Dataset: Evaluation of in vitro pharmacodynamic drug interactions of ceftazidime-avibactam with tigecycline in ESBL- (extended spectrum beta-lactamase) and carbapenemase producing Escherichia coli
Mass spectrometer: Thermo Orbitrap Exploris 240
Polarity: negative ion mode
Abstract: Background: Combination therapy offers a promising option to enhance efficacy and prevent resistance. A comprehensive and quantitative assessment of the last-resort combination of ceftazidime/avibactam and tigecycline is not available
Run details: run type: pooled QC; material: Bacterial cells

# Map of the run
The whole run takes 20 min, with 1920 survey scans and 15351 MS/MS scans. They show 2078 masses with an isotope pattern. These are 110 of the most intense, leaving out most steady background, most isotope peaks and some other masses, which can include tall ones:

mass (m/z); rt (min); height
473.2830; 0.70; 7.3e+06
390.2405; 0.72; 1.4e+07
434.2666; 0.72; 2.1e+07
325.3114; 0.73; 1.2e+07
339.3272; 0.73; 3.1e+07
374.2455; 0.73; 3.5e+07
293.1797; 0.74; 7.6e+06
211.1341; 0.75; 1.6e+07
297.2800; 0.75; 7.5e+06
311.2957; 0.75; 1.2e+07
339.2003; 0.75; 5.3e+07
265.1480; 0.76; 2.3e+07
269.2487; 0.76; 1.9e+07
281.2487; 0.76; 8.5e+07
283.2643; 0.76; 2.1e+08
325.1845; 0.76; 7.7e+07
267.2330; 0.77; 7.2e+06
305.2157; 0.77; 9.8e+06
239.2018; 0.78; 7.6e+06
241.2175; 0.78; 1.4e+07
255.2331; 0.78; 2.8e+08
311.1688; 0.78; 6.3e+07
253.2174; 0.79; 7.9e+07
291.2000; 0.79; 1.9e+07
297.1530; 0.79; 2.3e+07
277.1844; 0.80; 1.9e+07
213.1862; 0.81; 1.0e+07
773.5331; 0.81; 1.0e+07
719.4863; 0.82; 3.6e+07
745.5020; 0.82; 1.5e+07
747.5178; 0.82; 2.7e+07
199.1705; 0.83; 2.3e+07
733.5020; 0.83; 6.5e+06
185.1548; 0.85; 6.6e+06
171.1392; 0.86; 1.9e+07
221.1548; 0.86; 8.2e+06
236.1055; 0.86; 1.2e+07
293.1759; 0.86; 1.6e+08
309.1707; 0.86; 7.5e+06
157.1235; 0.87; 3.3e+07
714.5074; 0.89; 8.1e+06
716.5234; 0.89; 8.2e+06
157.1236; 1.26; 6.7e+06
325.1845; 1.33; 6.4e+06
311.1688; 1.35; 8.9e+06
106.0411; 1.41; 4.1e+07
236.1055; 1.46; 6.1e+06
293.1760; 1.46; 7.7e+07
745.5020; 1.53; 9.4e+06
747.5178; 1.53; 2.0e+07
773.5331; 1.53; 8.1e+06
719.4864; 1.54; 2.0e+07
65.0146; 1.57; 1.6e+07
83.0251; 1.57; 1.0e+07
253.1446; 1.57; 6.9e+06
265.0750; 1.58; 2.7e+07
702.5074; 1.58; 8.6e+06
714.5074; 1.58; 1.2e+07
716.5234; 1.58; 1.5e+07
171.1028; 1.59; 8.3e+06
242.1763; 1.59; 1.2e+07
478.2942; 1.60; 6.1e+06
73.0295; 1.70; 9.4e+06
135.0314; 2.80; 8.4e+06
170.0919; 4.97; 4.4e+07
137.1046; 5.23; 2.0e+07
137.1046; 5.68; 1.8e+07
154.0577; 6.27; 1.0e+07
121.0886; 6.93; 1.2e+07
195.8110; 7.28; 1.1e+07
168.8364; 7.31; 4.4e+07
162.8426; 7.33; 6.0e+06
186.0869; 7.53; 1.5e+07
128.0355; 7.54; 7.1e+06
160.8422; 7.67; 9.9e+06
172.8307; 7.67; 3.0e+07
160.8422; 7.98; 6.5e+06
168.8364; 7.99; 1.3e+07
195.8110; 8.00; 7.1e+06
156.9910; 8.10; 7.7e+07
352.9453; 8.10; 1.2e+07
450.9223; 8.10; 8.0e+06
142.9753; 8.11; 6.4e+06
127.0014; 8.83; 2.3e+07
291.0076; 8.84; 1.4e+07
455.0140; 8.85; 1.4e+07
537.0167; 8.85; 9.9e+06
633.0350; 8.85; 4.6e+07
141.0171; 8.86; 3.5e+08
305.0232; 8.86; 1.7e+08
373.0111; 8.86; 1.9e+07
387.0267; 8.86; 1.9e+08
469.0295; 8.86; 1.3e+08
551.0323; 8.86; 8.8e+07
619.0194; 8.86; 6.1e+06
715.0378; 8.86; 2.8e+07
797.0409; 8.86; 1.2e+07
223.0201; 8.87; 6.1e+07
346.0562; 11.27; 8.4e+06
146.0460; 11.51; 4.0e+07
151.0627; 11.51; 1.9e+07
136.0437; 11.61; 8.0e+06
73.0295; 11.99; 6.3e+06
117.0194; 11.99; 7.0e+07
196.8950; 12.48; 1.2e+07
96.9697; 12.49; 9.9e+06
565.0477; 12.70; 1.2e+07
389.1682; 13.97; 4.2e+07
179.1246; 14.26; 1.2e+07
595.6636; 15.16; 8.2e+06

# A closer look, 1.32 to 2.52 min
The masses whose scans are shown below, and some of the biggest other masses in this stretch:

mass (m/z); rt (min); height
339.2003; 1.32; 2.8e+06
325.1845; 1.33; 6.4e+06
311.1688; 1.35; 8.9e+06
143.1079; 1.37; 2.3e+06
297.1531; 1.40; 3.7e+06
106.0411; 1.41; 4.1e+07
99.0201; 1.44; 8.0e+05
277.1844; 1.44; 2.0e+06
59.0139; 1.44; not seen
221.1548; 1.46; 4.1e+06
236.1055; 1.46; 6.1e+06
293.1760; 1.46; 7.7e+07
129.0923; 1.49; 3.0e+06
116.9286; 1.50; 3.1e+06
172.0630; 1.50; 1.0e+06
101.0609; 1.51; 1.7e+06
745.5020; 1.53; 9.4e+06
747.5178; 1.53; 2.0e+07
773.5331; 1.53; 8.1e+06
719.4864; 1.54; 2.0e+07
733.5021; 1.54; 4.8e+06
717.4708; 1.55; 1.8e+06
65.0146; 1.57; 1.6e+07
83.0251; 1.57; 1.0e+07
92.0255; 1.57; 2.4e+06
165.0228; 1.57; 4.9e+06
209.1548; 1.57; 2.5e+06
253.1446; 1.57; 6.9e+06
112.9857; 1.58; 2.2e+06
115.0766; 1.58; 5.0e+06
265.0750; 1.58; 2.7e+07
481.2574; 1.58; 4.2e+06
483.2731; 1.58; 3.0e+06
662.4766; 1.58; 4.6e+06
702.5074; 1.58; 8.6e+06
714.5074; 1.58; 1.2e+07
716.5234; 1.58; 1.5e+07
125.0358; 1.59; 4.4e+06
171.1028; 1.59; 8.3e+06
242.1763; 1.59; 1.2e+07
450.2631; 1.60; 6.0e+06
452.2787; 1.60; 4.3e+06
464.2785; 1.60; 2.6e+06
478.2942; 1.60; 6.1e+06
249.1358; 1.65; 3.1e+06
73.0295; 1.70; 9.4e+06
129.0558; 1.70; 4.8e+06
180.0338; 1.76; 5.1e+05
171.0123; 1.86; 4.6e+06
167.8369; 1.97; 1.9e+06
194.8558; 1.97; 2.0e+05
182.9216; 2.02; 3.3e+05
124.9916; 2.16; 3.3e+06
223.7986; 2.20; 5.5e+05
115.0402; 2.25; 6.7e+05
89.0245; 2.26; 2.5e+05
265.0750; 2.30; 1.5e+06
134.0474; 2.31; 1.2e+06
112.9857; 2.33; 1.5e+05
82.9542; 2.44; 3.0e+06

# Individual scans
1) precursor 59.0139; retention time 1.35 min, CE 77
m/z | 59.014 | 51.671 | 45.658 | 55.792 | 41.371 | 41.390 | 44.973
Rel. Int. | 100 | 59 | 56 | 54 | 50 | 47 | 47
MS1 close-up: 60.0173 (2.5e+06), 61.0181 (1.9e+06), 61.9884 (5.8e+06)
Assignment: Composition C2H3O2-; not identified further. A better scan would help confirm this. Some main peaks are unassigned, so the spectrum may be mixed.

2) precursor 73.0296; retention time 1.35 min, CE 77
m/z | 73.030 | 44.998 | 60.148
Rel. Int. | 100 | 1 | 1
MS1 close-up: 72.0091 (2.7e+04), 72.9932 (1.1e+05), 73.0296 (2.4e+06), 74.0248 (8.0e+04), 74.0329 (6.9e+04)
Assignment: Composition C3H5O2-; not identified further. A better scan would help confirm this. Confidence 0.96.
Peaks:
73.030 = precursor
44.998 = CHO2- (loss of C2H4)
Candidates, with the chance of each:
propionate, CCC(=O)O as [M-H]-: 31%
Glycerol, OCC(O)CO as [M-H-H2O]-: 5%
Hydroxyacetone, CC(=O)CO as [M-H]-: 5%
none of these: 59%

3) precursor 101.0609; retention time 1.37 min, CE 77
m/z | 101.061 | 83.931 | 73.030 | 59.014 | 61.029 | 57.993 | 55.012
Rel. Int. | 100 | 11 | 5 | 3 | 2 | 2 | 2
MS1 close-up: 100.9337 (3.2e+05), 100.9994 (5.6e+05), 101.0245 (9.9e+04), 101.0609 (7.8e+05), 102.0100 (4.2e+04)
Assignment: Likely formula C5H10O2 ([M-H]-, ion C5H9O2-). The spectrum may be mixed.

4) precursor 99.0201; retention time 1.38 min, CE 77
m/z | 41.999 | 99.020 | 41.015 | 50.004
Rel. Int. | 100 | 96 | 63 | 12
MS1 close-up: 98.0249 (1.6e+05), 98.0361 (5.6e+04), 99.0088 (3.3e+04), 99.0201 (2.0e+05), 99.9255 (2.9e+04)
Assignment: Composition C3H3N2O2-; not identified further. Confidence 0.99.
Peaks:
99.020 = precursor
41.999 = CNO- (loss of C2H3NO)
Candidates for C3H4N2O2 [M-H]-, with the chance of each:
Hydantoin, O=C1CNC(=O)N1: 10%
none of these: 90%

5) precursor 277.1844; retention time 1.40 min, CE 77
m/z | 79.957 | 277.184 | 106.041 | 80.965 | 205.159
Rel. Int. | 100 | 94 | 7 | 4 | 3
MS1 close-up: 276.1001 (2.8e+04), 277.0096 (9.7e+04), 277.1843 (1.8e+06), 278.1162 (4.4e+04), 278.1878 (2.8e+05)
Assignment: Likely formula C14H30O3S ([M-H]-, ion C14H29O3S-). Confidence 0.98.
Candidates for C14H30O3S [M-H]-, with the chance of each:
tetradecane-1-sulfonic acid, CCCCCCCCCCCCCCS(=O)(=O)O: 46%
tetradecane-6-sulfonic acid, CCCCCCCCC(CCCCC)S(=O)(=O)O: 3%
tetradecane-5-sulfonic acid, CCCCCCCCCC(CCCC)S(=O)(=O)O: 3%
none of these: 48%

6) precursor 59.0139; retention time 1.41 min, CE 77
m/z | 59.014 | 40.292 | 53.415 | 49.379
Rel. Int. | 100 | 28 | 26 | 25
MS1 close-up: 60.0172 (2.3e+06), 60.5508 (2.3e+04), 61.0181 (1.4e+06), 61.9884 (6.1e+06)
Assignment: Composition C2H3O2-; not identified further. A better scan would help confirm this.

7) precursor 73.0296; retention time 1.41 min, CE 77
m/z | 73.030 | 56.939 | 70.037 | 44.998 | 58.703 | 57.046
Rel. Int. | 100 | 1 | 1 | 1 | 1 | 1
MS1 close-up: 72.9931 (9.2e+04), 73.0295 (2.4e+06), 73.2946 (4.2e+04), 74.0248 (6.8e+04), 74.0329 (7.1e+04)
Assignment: Composition C3H5O2-; not identified further.

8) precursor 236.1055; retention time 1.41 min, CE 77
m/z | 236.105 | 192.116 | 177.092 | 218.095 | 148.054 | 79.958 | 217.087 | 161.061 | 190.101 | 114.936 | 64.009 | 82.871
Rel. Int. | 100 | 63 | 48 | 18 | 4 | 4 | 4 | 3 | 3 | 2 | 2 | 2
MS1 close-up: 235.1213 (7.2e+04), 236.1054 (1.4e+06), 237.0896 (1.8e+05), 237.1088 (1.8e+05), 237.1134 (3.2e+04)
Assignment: Losses from the precursor: H2O to 218.095, CO2 to 192.116. Ranked ion formulas (unconfirmed): C9H19NO4P- 0.14.

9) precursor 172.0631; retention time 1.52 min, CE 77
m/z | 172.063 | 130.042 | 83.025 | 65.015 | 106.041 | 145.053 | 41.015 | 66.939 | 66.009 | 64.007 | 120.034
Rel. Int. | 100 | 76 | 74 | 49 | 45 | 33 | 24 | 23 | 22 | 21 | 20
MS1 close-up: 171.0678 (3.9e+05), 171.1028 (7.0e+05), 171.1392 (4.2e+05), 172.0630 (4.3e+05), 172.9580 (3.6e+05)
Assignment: Likely formula C8H7N5 ([M-H]-, ion C8H6N5-). Confidence 0.94.
Peaks:
172.063 = precursor
145.053 = C7H5N4- (loss of HCN)
130.042 = C7H4N3- (loss of CH2N2)
106.041 = C5H4N3- (loss of C3H2N2)
65.015 = C3HN2-
64.007 = C3N2-•
Candidates for C8H7N5 [M-H]-, with the chance of each:
2,6-diamino-4-methylpyridine-3,5-dicarbonitrile, Cc1c(C#N)c(N)nc(N)c1C#N: 18%
none of these: 82%

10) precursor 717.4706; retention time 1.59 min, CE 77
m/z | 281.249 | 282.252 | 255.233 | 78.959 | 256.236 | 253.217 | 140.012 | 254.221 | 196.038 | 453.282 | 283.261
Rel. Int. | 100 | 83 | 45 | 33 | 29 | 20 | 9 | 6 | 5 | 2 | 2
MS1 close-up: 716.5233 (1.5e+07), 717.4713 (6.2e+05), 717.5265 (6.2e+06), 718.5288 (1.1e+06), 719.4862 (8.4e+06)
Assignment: Composition C38H70O10P-; not identified further. Confidence 1.00.
Peaks:
281.249 = C18H33O2-
255.233 = C16H31O2-
253.217 = C16H29O2-
78.959 = O3P-

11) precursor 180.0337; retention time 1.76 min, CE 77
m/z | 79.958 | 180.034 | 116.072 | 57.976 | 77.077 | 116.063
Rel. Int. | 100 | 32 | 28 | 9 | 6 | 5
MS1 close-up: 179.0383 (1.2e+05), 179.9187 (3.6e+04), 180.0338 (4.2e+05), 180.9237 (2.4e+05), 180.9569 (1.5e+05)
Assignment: Likely formula C5H11NO4S ([M-H]-, ion C5H10NO4S-). Confidence 0.98.
Peaks:
180.034 = precursor
116.072 = C5H10NO2- (loss of O2S)
57.976 = CNS-
Candidates for C5H11NO4S [M-H]-, with the chance of each:
diethylamino(oxo)methanesulfonic acid, CCN(CC)C(=O)S(=O)(=O)O: 16%
CC(C)C(N)C(=O)S(=O)(=O)O (in silico): 8%
Acamprosate, CC(=O)NCCCS(=O)(=O)O: 7%
none of these: 69%

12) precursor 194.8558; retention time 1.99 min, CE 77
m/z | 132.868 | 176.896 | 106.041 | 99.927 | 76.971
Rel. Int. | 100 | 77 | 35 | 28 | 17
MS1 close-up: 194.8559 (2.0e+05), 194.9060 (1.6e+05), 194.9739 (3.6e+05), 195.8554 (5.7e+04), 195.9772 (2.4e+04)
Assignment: Reads as inorganic or metal-containing ion. A better scan would help confirm this. Confidence 0.78. The spectrum may be mixed.

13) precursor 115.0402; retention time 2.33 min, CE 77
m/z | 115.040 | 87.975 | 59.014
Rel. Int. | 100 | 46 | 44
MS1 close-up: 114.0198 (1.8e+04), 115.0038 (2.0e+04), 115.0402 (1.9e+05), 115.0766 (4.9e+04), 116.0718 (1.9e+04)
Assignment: Composition C5H7O3-; not identified further. A better scan would help confirm this.

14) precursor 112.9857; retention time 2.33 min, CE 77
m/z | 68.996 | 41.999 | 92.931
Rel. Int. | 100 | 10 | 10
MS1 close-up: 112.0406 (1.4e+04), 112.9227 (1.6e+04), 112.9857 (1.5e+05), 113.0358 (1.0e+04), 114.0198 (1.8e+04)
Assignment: Tentatively Trifluoroacetic acid, O=C(O)C(F)(F)F (C2HF3O2, [M-H]-). Confidence 0.60.
Peaks:
68.996 = CF3- (loss of CO2)
Candidates for C2HF3O2 [M-H]-, with the chance of each:
Trifluoroacetic acid, O=C(O)C(F)(F)F: 60%
2,2-difluoro-2-hydroxyacetyl fluoride, O=C(F)C(O)(F)F: 11%
3,3,4-trifluorodioxetane, FC1OOC1(F)F: 5%
none of these: 24%

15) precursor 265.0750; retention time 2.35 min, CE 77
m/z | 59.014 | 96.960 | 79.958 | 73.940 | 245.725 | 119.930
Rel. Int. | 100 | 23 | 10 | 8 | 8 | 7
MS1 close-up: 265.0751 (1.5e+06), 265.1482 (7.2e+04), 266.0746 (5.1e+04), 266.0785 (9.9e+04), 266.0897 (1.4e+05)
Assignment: Ion formula probably C10H17O6S-. A better scan would help confirm this. Confidence 0.87.
Peaks:
96.960 = HO4S-
59.014 = C2H3O2-

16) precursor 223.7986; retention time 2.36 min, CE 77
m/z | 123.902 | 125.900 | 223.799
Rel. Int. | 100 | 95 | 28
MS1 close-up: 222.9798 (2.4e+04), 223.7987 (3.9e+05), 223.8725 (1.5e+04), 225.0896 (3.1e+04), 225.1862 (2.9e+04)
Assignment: Reads as inorganic or metal-containing ion. A better scan would help confirm this. Confidence 0.78.

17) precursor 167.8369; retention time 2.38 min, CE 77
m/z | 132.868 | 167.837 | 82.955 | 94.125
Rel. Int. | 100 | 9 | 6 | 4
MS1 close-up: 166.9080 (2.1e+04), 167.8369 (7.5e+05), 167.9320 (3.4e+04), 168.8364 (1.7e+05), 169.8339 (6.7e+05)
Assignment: Reads as inorganic or metal-containing ion. A better scan would help confirm this. Confidence 0.78.

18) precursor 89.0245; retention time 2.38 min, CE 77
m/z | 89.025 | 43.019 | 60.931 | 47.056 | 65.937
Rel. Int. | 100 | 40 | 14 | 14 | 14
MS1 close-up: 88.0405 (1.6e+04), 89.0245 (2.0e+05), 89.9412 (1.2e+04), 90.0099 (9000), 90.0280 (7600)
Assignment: Composition C3H5O3-; not identified further.

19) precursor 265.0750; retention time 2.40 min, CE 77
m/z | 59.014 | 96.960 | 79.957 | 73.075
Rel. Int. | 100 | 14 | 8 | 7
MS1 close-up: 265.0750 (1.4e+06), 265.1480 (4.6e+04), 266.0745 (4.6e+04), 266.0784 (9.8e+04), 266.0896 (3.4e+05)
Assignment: Ion formula probably C10H17O6S-. A better scan would help confirm this. Confidence 0.86.
Peaks:
96.960 = HO4S-
59.014 = C2H3O2-

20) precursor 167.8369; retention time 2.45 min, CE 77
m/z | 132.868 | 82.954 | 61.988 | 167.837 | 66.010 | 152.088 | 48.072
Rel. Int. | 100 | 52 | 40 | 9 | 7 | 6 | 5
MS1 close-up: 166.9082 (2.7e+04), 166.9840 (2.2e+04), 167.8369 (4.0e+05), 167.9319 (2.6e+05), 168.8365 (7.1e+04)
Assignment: Reads as inorganic or metal-containing ion. Confidence 0.80.

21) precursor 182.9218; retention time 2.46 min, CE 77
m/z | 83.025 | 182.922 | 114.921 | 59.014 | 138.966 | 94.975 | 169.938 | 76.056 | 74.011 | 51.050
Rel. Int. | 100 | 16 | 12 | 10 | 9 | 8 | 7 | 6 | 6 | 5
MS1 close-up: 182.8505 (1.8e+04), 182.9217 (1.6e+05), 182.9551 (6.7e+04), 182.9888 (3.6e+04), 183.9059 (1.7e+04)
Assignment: No annotation. The spectrum may be mixed.

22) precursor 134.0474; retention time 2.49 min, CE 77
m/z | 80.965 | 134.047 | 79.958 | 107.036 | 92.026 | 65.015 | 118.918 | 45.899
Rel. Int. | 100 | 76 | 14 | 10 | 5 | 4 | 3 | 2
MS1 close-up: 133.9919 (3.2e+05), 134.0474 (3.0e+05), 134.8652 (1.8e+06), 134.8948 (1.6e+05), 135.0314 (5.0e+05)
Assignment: Composition C5H4N5-; not identified further. Possibly formed in the source. Some main peaks are unassigned, so the spectrum may be mixed. The spectrum may be mixed.

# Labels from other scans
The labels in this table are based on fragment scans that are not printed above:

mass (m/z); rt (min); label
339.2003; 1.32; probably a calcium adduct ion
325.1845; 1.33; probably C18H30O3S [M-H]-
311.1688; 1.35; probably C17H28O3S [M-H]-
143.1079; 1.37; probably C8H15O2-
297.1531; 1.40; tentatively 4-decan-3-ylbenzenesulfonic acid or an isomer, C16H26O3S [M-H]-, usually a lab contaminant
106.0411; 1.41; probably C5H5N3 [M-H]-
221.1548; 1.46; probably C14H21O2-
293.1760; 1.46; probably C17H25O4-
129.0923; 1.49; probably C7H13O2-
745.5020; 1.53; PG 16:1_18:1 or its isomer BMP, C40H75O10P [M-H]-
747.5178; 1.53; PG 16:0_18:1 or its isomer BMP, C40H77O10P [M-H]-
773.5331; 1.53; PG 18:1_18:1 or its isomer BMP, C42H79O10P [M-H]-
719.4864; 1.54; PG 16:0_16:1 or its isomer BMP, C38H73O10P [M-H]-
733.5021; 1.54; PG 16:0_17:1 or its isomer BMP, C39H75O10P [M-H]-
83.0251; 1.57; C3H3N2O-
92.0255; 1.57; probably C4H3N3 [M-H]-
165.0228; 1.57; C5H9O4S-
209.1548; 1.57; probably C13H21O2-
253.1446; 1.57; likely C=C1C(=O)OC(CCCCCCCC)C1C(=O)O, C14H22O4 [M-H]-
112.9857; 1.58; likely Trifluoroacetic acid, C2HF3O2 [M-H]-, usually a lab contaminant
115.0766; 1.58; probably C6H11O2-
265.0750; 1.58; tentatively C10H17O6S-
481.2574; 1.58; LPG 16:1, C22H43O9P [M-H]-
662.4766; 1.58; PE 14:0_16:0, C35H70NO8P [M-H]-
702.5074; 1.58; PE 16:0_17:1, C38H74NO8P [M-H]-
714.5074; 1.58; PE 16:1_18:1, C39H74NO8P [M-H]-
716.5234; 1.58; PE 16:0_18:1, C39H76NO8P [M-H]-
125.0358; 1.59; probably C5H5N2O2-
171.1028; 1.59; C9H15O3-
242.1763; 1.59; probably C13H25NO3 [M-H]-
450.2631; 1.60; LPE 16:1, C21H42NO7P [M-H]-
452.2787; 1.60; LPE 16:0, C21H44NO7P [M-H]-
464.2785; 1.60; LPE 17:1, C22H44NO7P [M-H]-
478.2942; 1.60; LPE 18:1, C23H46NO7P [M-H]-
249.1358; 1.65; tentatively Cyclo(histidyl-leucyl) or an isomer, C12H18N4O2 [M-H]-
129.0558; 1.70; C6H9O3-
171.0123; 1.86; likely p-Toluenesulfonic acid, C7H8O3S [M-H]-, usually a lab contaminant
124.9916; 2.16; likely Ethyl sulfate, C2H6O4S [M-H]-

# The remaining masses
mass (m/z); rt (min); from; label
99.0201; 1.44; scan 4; C3H3N2O2-
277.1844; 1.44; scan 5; probably C14H30O3S [M-H]-
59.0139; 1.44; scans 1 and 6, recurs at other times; probably C2H3O2- (the spectrum may be mixed) (not in the survey scan, so doubtful) (perhaps background, or a peak's tail)
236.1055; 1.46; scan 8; unlabelled
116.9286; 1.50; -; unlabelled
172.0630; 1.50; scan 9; probably C8H7N5 [M-H]-
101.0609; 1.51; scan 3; probably C5H10O2 [M-H]- (the spectrum may be mixed)
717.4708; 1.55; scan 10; C38H70O10P-
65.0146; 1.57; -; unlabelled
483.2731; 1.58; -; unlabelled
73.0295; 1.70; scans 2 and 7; probably C3H5O2-
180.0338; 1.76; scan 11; probably C5H11NO4S [M-H]-
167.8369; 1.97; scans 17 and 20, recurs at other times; probably an inorganic or metal-containing ion (perhaps background, or a peak's tail)
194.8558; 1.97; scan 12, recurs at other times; probably an inorganic or metal-containing ion (perhaps background, or a peak's tail)
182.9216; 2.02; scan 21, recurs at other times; unlabelled (perhaps background, or a peak's tail)
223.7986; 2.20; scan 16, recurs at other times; probably an inorganic or metal-containing ion (perhaps background, or a peak's tail)
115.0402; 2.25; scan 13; probably C5H7O3-
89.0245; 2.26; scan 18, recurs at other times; probably C3H5O3- (perhaps background, or a peak's tail)
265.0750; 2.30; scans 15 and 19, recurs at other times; tentatively C10H17O6S- (perhaps background, or a peak's tail)
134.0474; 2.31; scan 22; probably C5H4N5- (the spectrum may be mixed)
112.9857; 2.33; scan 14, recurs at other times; tentatively Trifluoroacetic acid, C2HF3O2 [M-H]-, usually a lab contaminant (perhaps background, or a peak's tail)
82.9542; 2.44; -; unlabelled